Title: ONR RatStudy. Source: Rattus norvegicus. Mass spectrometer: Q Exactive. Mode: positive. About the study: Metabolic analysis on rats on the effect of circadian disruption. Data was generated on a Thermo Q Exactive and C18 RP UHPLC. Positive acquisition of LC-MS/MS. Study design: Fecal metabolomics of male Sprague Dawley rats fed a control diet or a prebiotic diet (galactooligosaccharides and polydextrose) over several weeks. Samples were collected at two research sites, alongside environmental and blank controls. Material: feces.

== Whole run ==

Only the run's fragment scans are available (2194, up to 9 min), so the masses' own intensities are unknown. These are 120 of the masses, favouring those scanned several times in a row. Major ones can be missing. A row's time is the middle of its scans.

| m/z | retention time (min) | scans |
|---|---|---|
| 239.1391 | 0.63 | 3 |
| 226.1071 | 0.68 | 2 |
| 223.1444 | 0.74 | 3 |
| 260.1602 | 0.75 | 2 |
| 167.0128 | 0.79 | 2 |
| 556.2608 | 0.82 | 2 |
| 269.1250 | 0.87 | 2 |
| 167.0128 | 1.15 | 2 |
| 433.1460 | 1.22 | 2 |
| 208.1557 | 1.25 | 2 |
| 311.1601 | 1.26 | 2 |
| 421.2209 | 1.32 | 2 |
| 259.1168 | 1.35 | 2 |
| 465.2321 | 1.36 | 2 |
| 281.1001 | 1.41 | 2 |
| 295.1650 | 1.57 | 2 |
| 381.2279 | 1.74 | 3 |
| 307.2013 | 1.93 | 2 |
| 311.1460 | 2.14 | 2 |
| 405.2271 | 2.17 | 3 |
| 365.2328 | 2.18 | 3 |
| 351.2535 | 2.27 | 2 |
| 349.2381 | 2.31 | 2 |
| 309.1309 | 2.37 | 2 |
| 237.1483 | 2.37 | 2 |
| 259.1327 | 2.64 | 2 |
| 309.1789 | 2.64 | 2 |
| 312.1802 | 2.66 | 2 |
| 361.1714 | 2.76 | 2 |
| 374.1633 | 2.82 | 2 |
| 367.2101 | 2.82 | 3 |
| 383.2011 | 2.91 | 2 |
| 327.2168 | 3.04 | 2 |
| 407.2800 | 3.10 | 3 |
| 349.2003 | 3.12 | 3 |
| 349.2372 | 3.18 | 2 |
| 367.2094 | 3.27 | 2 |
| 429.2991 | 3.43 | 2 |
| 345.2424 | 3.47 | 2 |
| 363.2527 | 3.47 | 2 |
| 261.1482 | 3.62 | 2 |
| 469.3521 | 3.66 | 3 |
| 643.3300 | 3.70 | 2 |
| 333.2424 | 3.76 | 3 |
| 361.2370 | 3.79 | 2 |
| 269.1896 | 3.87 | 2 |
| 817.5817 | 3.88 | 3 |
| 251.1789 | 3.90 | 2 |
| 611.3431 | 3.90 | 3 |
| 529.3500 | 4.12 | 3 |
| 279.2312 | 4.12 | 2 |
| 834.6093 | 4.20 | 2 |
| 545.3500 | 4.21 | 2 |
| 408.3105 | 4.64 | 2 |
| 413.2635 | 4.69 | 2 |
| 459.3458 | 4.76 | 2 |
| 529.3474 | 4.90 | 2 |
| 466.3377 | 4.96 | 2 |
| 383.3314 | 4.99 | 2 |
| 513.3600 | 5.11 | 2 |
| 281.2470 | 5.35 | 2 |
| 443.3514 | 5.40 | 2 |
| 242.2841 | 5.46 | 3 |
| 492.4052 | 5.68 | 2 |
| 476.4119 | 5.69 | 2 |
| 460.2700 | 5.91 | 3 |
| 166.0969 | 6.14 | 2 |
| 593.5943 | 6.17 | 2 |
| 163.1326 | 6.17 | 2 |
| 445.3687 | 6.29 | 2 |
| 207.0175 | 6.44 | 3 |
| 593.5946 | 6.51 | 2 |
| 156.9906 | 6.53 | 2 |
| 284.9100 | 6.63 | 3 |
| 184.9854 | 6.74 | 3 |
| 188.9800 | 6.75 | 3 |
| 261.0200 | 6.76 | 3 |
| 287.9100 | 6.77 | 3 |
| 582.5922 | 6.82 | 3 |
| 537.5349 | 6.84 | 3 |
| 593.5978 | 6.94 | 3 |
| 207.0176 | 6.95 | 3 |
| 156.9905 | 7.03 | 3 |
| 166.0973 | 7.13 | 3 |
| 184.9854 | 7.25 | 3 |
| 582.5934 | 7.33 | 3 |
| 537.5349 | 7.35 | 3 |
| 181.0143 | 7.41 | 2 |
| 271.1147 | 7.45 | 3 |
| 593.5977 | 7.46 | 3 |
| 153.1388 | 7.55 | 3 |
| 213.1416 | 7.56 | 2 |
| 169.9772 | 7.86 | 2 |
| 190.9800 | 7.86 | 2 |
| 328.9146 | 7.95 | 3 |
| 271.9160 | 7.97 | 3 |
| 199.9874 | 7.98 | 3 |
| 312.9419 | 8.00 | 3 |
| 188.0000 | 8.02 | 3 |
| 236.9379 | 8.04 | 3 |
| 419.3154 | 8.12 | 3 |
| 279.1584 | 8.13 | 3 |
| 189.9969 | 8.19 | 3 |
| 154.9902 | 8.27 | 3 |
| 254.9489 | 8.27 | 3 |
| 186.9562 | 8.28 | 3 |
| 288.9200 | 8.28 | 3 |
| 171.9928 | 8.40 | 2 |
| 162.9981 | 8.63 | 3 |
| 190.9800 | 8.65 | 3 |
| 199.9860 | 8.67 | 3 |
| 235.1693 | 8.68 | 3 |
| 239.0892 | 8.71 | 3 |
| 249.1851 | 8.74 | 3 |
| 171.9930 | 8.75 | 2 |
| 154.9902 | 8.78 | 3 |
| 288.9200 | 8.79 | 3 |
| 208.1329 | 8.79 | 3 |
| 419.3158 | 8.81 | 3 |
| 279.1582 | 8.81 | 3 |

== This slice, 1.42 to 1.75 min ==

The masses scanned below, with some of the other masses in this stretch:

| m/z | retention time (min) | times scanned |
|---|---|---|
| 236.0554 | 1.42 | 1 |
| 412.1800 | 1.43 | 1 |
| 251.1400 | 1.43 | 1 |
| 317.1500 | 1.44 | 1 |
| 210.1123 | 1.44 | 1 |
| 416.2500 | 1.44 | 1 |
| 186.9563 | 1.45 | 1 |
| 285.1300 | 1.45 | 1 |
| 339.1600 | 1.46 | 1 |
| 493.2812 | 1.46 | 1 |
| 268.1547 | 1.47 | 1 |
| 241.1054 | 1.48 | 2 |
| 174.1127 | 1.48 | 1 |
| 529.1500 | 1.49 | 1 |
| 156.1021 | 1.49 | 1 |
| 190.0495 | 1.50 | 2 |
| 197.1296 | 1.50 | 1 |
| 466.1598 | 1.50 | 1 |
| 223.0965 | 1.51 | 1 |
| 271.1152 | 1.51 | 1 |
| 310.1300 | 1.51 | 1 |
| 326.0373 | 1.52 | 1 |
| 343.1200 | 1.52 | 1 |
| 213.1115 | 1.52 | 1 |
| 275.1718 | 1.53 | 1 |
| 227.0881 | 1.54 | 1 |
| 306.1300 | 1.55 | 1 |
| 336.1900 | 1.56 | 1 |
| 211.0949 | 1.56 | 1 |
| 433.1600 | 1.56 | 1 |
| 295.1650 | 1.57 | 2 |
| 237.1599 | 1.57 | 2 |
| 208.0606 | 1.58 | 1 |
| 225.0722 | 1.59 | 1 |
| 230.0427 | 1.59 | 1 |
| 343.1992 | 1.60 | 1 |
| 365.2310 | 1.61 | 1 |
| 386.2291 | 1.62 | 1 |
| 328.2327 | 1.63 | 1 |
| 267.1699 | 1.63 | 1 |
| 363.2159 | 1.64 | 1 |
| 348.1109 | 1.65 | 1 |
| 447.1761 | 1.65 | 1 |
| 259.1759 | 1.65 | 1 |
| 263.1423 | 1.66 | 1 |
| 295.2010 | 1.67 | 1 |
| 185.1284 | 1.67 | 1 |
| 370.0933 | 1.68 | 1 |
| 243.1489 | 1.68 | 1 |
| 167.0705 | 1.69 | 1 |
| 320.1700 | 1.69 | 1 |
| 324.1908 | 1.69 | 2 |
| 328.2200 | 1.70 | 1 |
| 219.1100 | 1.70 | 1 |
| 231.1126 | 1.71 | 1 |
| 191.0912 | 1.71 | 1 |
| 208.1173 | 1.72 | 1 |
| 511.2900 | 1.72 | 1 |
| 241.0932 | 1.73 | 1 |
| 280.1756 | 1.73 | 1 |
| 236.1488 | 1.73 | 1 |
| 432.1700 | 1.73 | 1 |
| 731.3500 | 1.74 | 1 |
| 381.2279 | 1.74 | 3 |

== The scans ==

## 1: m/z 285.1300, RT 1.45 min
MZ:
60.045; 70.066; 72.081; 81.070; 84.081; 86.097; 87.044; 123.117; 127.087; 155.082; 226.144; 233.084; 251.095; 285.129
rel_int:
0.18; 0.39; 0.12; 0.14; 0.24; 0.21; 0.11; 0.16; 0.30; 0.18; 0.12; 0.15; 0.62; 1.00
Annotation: By mass alone: 123.117 C9H15+, 87.044 C4H7O2+, 84.081 C5H10N+, 81.070 C6H9+, 72.081 C4H10N+, 70.066 C4H8N+, 60.045 C2H6NO+. Possible markers: 84.081 (lysine or pipecolate immonium), 70.066 (proline immonium).

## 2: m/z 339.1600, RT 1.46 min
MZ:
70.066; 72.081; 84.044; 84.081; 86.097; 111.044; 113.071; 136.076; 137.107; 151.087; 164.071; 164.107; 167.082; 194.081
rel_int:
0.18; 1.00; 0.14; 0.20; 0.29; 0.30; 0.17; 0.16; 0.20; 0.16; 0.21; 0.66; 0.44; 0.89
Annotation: By mass alone: 137.107 C8H13N2+, 113.071 C5H9N2O+, 86.097 C5H12N+, 84.081 C5H10N+, 84.044 C4H6NO+, 72.081 C4H10N+, 70.066 C4H8N+. Possible markers: 86.097 (leucine or isoleucine immonium), 84.081 (lysine or pipecolate immonium), 70.066 (proline immonium).

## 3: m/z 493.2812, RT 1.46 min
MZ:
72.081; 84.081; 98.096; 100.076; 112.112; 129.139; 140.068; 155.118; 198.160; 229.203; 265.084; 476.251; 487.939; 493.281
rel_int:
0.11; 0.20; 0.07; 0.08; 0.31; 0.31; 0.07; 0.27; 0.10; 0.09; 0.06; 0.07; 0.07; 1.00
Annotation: Tentatively O=C1C2c3cc(ccc3OC2c2ccc(O)cc2)C2CC(O)=NCCCN1CCCCNCCCN2 or a related isomer (C28H36N4O4, [M+H]+).
Possible structures for C28H36N4O4 [M+H]+ (probability): O=C1C2c3cc(ccc3OC2c2ccc(O)cc2)C2CC(O)=NCCCN1CCCCNCCCN2: 0.36 | O=C1CC2NCCCNCCCCN(CCCN1)C(=O)C1c3c(cccc32)OC1c1ccc(O)cc1: 0.12 | O=C1CC2NCCCNCCCCN(CCCN1)C(=O)C=Cc1ccc(O)c(c1)Oc1ccc2cc1: 0.09 | O=C1CC2NCCCCNCCCN(CCCN1)C(=O)C1c3cc2ccc3OC1c1ccc(O)cc1: 0.06 | other: 0.37
Fragment ions: 72.081 C4H10N+ | 84.081 C5H10N+ | 98.096 C6H12N+ | 100.076 C5H10NO+ | 112.112 C7H14N+ | 129.139 C7H17N2+ | 155.118 C8H15N2O+ | 198.160 C10H20N3O+ | 493.281 C28H37N4O4+ precursor

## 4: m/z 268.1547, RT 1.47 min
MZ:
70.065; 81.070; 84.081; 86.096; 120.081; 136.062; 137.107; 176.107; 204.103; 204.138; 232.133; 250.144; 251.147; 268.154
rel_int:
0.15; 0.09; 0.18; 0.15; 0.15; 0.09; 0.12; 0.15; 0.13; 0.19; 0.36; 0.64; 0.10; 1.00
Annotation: Likely formula C14H21NO4 ([M+H]+, ion C14H22NO4+).
Fragment ions: 70.065 C4H8N+ | 81.070 C6H9+ | 84.081 C5H10N+ | 86.096 C5H12N+ | 120.081 C8H10N+ | 176.107 C11H14NO+ loss of C3H8O3 | 204.103 C12H14NO2+ | 204.138 C13H18NO+ loss of CH2O2 + H2O | 232.133 C14H18NO2+ loss of 2 H2O | 250.144 C14H20NO3+ loss of H2O | 268.154 C14H22NO4+ precursor

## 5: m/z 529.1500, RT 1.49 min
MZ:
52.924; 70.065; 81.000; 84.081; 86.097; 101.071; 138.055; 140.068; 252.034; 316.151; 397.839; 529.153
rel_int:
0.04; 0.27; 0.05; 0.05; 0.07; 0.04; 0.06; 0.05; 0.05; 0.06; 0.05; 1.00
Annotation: Likely formula C24H28N6O2S3 ([M+H]+, ion C24H29N6O2S3+). A better scan would help confirm this.
Possible structures for C24H28N6O2S3 [M+H]+ (probability): CN1CCN(c2ccc(S(=O)(=O)c3ccc(N4CCN(C)CC4)c(N=C=S)c3)cc2N=C=S)CC1: 0.34 | other: 0.66
Fragment ions: 70.065 C4H8N+ | 81.000 CH5O2S+ | 84.081 C5H10N+ | 86.097 C5H12N+ | 101.071 C4H9N2O+ | 138.055 C7H8NO2+ | 529.153 C24H29N6O2S3+ precursor

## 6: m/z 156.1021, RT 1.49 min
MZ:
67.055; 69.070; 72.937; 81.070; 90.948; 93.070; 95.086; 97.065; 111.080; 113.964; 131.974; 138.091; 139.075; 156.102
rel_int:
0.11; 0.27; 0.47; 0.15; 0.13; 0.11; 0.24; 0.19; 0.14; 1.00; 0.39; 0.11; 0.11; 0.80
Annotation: Composition C8H14NO2+; not identified further.

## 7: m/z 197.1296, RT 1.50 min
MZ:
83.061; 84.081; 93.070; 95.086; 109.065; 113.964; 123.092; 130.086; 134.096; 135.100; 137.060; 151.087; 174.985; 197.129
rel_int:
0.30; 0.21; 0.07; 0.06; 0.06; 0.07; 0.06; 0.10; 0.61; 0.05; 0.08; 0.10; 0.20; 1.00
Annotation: Likely formula C10H16N2O2 ([M+H]+, ion C10H17N2O2+).
Fragment ions: 83.061 C4H7N2+ | 84.081 C5H10N+ | 93.070 C7H9+ | 95.086 C7H11+ | 109.065 C7H9O+ loss of C3H8N2O | 123.092 C7H11N2+ loss of C3H6O2 | 130.086 C6H12NO2+ loss of C4H5N | 134.096 C9H12N+ loss of CH5NO2 | 137.060 C8H9O2+ loss of C2H8N2 | 151.087 C8H11N2O+ loss of C2H6O | 197.129 C10H17N2O2+ precursor

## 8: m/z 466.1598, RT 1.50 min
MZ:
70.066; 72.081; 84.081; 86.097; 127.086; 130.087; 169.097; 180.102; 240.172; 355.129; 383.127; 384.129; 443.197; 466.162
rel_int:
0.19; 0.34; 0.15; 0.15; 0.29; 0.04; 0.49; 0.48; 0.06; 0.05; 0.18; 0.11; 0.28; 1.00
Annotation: Candidate ion formulas, none certain: C24H24N3O7+ 0.13. By mass alone: 86.097 C5H12N+, 84.081 C5H10N+, 72.081 C4H10N+, 70.066 C4H8N+. Possible markers: 86.097 (leucine or isoleucine immonium), 84.081 (lysine or pipecolate immonium), 70.066 (proline immonium).

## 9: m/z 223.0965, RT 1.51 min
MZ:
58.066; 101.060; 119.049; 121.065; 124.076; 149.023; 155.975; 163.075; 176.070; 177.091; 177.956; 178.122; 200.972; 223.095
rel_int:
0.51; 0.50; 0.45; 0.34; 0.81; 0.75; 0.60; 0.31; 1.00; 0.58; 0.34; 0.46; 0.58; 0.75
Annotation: Mass differences fit CH2O2 to 177.091, C2H4O2 to 163.075. By mass alone: 58.066 C3H8N+.

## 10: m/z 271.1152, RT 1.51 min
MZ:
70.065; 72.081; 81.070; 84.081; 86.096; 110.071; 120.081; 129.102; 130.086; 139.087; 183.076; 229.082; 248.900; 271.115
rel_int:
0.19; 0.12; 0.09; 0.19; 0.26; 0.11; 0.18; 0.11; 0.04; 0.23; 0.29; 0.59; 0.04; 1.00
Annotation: By mass alone: 120.081 C8H10N+, 86.096 C5H12N+, 84.081 C5H10N+, 81.070 C6H9+, 72.081 C4H10N+, 70.065 C4H8N+. Possible markers: 120.081 (phenylalanine immonium), 86.096 (leucine or isoleucine immonium), 84.081 (lysine or pipecolate immonium).

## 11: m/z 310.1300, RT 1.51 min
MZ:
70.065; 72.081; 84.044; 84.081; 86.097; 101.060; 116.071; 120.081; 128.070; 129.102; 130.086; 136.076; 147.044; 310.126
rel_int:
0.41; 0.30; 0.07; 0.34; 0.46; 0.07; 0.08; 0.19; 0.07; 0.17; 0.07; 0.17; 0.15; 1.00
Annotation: By mass alone: 120.081 C8H10N+, 116.071 C5H10NO2+, 86.097 C5H12N+, 84.081 C5H10N+, 84.044 C4H6NO+, 72.081 C4H10N+, 70.065 C4H8N+. Possible markers: 120.081 (phenylalanine immonium), 86.097 (leucine or isoleucine immonium), 84.081 (lysine or pipecolate immonium).

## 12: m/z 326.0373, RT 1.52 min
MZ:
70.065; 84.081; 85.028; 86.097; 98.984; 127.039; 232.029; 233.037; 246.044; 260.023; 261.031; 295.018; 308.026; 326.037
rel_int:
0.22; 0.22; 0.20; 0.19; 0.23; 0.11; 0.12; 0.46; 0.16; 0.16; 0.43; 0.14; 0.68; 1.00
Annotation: [M+H]+ of C11H11N5O3S2, probably Urothion, CSc1c(C(O)CO)sc2nc3nc(N)[nH]c(=O)c3nc12.
Possible structures for C11H11N5O3S2 [M+H]+ (probability): Urothion, CSc1c(C(O)CO)sc2nc3nc(N)[nH]c(=O)c3nc12: 0.74 | other: 0.26
Fragment ions: 70.065 C4H8N+ | 85.028 C4H5O2+ | 127.039 C6H7O3+ | 232.029 C9H6N5OS+ loss of C2H6O2S | 246.044 C10H8N5OS+ loss of CH4O2S | 260.023 C10H6N5O2S+ | 261.031 C10H7N5O2S+• | 295.018 C10H9N5O2S2+• | 308.026 C11H10N5O2S2+ loss of H2O | 326.037 C11H12N5O3S2+ precursor

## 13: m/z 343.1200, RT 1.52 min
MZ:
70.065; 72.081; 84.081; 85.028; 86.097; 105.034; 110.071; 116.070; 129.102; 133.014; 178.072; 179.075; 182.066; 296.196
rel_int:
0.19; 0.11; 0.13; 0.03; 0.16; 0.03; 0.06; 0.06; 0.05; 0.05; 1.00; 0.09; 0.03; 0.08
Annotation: By mass alone: 116.070 C5H10NO2+, 86.097 C5H12N+, 84.081 C5H10N+, 72.081 C4H10N+, 70.065 C4H8N+. Possible markers: 86.097 (leucine or isoleucine immonium), 70.065 (proline immonium).

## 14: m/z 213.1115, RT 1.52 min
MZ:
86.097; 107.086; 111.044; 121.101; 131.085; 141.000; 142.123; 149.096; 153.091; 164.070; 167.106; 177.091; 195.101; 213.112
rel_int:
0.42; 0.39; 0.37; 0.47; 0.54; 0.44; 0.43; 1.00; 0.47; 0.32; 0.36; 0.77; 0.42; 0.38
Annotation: Mass differences fit H2O to 195.101, 2 H2O to 177.091, C2H4O2 to 153.091, CH2O2 + H2O to 149.096. By mass alone: 107.086 C8H11+.

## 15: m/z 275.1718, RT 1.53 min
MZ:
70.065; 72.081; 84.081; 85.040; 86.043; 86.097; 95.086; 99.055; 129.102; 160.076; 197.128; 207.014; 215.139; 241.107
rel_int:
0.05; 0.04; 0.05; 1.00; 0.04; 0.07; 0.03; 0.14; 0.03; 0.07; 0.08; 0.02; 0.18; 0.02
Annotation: Candidate ion formulas, none certain: C11H23N4O4+ 0.12. By mass alone: 99.055 C4H7N2O+, 86.097 C5H12N+, 85.040 C3H5N2O+, 84.081 C5H10N+.

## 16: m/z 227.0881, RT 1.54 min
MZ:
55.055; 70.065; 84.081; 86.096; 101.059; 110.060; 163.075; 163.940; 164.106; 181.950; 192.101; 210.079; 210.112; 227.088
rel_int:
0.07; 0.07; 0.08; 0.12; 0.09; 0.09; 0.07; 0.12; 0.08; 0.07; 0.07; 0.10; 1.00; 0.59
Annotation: By mass alone: 55.055 C4H7+.

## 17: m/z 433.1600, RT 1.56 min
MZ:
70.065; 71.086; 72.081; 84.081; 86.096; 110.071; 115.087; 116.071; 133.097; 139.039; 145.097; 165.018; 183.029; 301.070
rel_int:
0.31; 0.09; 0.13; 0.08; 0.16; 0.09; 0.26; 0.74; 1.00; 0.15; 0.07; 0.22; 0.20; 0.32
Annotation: Tentative composition C21H25N2O8+.
Fragment ions: 70.065 C4H8N+ | 71.086 C5H11+ | 72.081 C4H10N+ | 84.081 C5H10N+ | 86.096 C5H12N+ | 115.087 C5H11N2O+ | 116.071 C5H10NO2+ | 133.097 C5H13N2O2+ | 139.039 C7H7O3+ | 145.097 C6H13N2O2+ | 165.018 C8H5O4+ | 183.029 C8H7O5+ | 301.070 C16H13O6+

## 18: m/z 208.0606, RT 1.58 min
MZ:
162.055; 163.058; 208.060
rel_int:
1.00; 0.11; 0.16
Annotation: Likely formula C10H9NO4 ([M+H]+, ion C10H10NO4+).
Fragment ions: 162.055 C9H8NO2+ loss of CH2O2 | 208.060 C10H10NO4+ precursor

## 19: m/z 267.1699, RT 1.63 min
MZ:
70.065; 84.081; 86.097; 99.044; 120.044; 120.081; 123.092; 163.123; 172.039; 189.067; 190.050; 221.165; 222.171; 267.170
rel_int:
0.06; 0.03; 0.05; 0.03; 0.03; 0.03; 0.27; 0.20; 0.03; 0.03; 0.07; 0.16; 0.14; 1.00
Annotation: Tentative composition C14H23N2O3+.
Fragment ions: 70.065 C4H8N+ | 84.081 C5H10N+ | 86.097 C5H12N+ | 99.044 C5H7O2+ | 120.044 C7H6NO+ | 120.081 C8H10N+ | 123.092 C7H11N2+ | 163.123 C10H15N2+ | 221.165 C13H21N2O+ loss of CH2O2 | 222.171 C13H22N2O+• | 267.170 C14H23N2O3+ precursor

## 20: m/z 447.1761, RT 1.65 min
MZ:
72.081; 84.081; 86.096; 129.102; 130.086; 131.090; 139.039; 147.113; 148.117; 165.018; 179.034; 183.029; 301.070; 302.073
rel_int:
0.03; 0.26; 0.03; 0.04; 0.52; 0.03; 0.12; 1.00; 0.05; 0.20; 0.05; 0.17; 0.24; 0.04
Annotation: Likely formula C22H26N2O8 ([M+H]+, ion C22H27N2O8+).
Fragment ions: 84.081 C5H10N+ | 130.086 C6H12NO2+ | 139.039 C7H7O3+ | 147.113 C6H15N2O2+ | 165.018 C8H5O4+ | 179.034 C9H7O4+ | 183.029 C8H7O5+ | 301.070 C16H13O6+

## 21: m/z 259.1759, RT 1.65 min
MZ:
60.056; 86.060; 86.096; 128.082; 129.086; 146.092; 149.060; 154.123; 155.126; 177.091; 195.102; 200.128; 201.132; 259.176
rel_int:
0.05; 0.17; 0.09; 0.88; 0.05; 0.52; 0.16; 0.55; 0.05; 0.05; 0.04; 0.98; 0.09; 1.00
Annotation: Likely formula C11H22N4O3 ([M+H]+, ion C11H23N4O3+). Class: Carboxylic acids and derivatives.
Fragment ions: 86.060 C4H8NO+ | 86.096 C5H12N+ | 128.082 C5H10N3O+ | 146.092 C5H12N3O2+ | 154.123 C9H16NO+ | 200.128 C10H18NO3+ loss of CH5N3 | 259.176 C11H23N4O3+ precursor

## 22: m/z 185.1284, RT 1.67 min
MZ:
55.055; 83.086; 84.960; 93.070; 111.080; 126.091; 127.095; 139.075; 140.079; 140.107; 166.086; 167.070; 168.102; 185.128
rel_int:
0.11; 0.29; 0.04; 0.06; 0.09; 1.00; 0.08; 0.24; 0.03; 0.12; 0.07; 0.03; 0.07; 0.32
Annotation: Composition C9H17N2O2+; not identified further.
Fragment ions: 55.055 C4H7+ | 83.086 C6H11+ | 93.070 C7H9+ loss of C2H8N2O2 | 111.080 C7H11O+ loss of C2H6N2O | 126.091 C7H12NO+ loss of C2H5NO | 139.075 C8H11O2+ loss of CH6N2 | 140.107 C8H14NO+ loss of CH3NO | 168.102 C9H14NO2+ loss of NH3 | 185.128 C9H17N2O2+ precursor

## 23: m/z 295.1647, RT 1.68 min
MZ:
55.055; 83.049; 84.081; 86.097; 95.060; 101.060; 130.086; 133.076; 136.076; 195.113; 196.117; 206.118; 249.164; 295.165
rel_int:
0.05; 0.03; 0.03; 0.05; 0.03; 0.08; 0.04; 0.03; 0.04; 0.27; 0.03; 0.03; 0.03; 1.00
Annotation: Composition C15H23N2O4+; not identified further.
Fragment ions: 55.055 C4H7+ | 83.049 C5H7O+ | 84.081 C5H10N+ | 86.097 C5H12N+ | 95.060 C5H7N2+ | 101.060 C5H9O2+ | 130.086 C6H12NO2+ | 133.076 C8H9N2+ | 136.076 C8H10NO+ | 195.113 C10H15N2O2+ | 206.118 C12H16NO2+ loss of C3H7NO2 | 295.165 C15H23N2O4+ precursor

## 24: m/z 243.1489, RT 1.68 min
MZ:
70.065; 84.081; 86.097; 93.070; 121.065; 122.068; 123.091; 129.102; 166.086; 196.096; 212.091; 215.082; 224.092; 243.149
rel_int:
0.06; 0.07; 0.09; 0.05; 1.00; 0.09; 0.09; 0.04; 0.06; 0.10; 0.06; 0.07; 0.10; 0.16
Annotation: Composition C15H19N2O+; not identified further.
Fragment ions: 70.065 C4H8N+ | 84.081 C5H10N+ | 86.097 C5H12N+ | 93.070 C7H9+ | 121.065 C8H9O+ | 123.091 C7H11N2+ | 129.102 C6H13N2O+ | 243.149 C15H19N2O+ precursor

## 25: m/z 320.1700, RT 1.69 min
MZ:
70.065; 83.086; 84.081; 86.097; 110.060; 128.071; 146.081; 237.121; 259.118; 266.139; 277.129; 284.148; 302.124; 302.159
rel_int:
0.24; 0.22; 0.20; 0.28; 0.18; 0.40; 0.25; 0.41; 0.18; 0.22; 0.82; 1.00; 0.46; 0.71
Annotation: Likely formula C14H25NO7 ([M+H]+, ion C14H26NO7+).
Fragment ions: 70.065 C4H8N+ | 83.086 C6H11+ | 84.081 C5H10N+ | 86.097 C5H12N+ | 110.060 C6H8NO+ | 128.071 C6H10NO2+ | 146.081 C6H12NO3+ | 259.118 C12H19O6+ loss of C2H7NO | 266.139 C14H20NO4+ loss of 3 H2O | 277.129 C12H21O7+ loss of C2H5N | 284.148 C14H22NO5+ loss of 2 H2O | 302.159 C14H24NO6+ loss of H2O

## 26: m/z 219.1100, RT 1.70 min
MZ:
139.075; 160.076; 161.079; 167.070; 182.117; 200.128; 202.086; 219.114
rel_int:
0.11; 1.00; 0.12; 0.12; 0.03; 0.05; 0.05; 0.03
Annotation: Likely formula C12H14N2O2 ([M+H]+, ion C12H15N2O2+).
Possible structures for C12H14N2O2 [M+H]+ (probability): N-Acetylserotonin, CC(=O)NCCc1c[nH]c2ccc(O)cc12: 0.09 | 2-(1H-indol-3-ylmethylamino)propanoic acid, CC(NCc1c[nH]c2ccccc12)C(=O)O: 0.04 | other: 0.87
Fragment ions: 139.075 C8H11O2+ loss of C4H4N2 | 160.076 C10H10NO+ loss of C2H5NO | 202.086 C12H12NO2+ loss of NH3 | 219.114 C12H15N2O2+ precursor

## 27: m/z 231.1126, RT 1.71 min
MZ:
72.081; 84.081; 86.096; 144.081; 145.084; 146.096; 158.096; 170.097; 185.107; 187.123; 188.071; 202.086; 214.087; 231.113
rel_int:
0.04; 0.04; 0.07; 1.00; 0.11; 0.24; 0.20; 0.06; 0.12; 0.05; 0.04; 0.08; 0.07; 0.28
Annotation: Likely formula C13H14N2O2 ([M+H]+, ion C13H15N2O2+).
Fragment ions: 84.081 C5H10N+ | 144.081 C10H10N+ loss of C3H5NO2 | 146.096 C10H12N+ loss of C3H3NO2 | 158.096 C11H12N+ loss of C2H3NO2 | 170.097 C12H12N+ loss of CH3NO2 | 185.107 C12H13N2+ loss of CH2O2 | 187.123 C12H15N2+ loss of CO2 | 188.071 C11H10NO2+ loss of C2H5N | 202.086 C12H12NO2+ loss of CH3N | 214.087 C13H12NO2+ loss of NH3 | 231.113 C13H15N2O2+ precursor

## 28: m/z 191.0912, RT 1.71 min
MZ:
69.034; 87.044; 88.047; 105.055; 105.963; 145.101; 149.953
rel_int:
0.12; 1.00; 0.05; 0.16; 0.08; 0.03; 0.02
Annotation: Likely formula C8H14O5 ([M+H]+, ion C8H15O5+).
Possible structures for C8H14O5 [M+H]+ (probability): CC(O)CC(=O)OC(C)CC(=O)O: 0.26 | other: 0.74
Fragment ions: 69.034 C4H5O+ | 87.044 C4H7O2+ | 105.055 C4H9O3+ loss of C4H6O2

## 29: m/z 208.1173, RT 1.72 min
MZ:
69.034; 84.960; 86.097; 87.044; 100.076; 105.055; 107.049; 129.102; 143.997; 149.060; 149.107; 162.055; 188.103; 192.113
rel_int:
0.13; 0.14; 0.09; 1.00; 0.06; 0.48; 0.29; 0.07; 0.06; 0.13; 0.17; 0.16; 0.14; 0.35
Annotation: Elutes with scan 28, and together they fit one molecule, C8H14O5, as [M+H]+ there and [M+NH4]+ here. That would make the ion C8H18NO5+.
Possible structures for C8H14O5 [M+NH4]+ (probability): CC(O)CC(=O)OC(C)CC(=O)O: 0.18 | 4-hydroxybutanoyl 3-hydroxybutanoate, CC(O)CC(=O)OC(=O)CCCO: 0.03 | other: 0.79
Fragment ions: 69.034 C4H5O+ | 87.044 C4H7O2+ | 105.055 C4H9O3+ | 107.049 C7H7O+

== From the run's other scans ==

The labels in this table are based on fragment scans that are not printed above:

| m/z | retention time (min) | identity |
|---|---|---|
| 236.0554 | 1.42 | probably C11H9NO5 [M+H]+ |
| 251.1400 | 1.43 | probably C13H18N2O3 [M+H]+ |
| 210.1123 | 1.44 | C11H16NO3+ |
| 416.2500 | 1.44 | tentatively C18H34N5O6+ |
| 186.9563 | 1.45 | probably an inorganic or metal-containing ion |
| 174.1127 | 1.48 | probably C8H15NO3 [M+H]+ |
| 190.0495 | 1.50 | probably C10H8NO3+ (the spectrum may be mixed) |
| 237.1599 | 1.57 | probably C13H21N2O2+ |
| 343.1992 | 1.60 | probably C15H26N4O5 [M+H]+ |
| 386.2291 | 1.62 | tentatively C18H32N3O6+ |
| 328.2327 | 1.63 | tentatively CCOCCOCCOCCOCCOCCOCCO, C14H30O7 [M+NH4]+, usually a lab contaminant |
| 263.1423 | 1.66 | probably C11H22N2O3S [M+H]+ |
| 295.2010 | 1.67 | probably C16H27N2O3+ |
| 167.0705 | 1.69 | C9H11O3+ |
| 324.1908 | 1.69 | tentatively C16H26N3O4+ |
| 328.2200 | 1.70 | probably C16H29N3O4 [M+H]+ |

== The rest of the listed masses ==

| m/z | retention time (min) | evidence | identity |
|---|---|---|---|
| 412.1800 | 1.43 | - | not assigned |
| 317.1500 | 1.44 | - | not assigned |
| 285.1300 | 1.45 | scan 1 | not assigned |
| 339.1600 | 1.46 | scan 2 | not assigned |
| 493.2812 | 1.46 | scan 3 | tentatively O=C1C2c3cc(ccc3OC2c2ccc(O)cc2)C2CC(O)=NCCCN1CCCCNCCCN2 or an isomer, C28H36N4O4 [M+H]+ |
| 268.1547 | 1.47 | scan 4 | probably C14H21NO4 [M+H]+ |
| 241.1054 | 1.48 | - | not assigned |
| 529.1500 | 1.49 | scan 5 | probably C24H28N6O2S3 [M+H]+ |
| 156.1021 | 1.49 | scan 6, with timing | probably [M+H-H2O]+ of the molecule that gives 174.1127 (C8H15NO3) |
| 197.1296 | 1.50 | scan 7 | probably C10H16N2O2 [M+H]+ |
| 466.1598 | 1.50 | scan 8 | not assigned |
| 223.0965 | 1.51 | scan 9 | not assigned |
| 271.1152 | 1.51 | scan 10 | not assigned |
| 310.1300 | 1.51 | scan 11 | not assigned |
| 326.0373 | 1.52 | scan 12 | likely Urothion, C11H11N5O3S2 [M+H]+ |
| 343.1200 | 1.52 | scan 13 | not assigned |
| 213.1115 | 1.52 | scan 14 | not assigned |
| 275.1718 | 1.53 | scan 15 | not assigned |
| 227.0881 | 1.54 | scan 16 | not assigned |
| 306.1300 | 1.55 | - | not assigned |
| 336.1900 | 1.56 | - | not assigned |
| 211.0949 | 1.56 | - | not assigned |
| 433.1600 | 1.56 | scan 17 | tentatively C21H25N2O8+ |
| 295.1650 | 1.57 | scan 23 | C15H23N2O4+ |
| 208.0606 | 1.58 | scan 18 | probably C10H9NO4 [M+H]+ |
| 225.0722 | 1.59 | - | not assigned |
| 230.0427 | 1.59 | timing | probably [M+Na]+ of the molecule that gives 208.0606 (C10H9NO4) |
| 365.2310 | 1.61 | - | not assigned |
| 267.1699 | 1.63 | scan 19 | tentatively C14H23N2O3+ |
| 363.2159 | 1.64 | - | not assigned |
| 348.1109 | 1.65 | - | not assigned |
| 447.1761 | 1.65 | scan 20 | probably C22H26N2O8 [M+H]+ |
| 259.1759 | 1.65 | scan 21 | probably C11H22N4O3 [M+H]+ |
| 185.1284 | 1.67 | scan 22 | C9H17N2O2+ |
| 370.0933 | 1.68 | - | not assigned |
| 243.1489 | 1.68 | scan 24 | C15H19N2O+ |
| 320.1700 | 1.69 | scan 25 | probably C14H25NO7 [M+H]+ |
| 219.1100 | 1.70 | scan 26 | probably C12H14N2O2 [M+H]+ |
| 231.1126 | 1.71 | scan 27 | probably C13H14N2O2 [M+H]+ |
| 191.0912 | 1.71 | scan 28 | probably C8H14O5 [M+H]+ |
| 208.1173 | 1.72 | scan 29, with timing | probably [M+NH4]+ of the molecule that gives 191.0912 (C8H14O5) |
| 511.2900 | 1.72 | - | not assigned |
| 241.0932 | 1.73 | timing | probably [M+Na]+ of the molecule that gives 219.1100 (C12H14N2O2) |
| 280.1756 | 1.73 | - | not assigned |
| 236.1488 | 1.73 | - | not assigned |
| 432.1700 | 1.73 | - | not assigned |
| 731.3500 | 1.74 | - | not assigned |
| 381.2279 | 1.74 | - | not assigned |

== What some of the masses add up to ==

- At 1.48 min, 2 masses probably come from one molecule, C8H15NO3: 174.1127 [M+H]+ and 156.1021 [M+H-H2O]+.
- At 1.58 min, 2 masses probably come from one molecule, C10H9NO4: 208.0606 [M+H]+ and 230.0427 [M+Na]+.
- At 1.70 min, 2 masses probably come from one molecule, C12H14N2O2: 219.1100 [M+H]+ and 241.0932 [M+Na]+.
- At 1.71 min, 2 masses probably come from one molecule, C8H14O5: 191.0912 [M+H]+ and 208.1173 [M+NH4]+.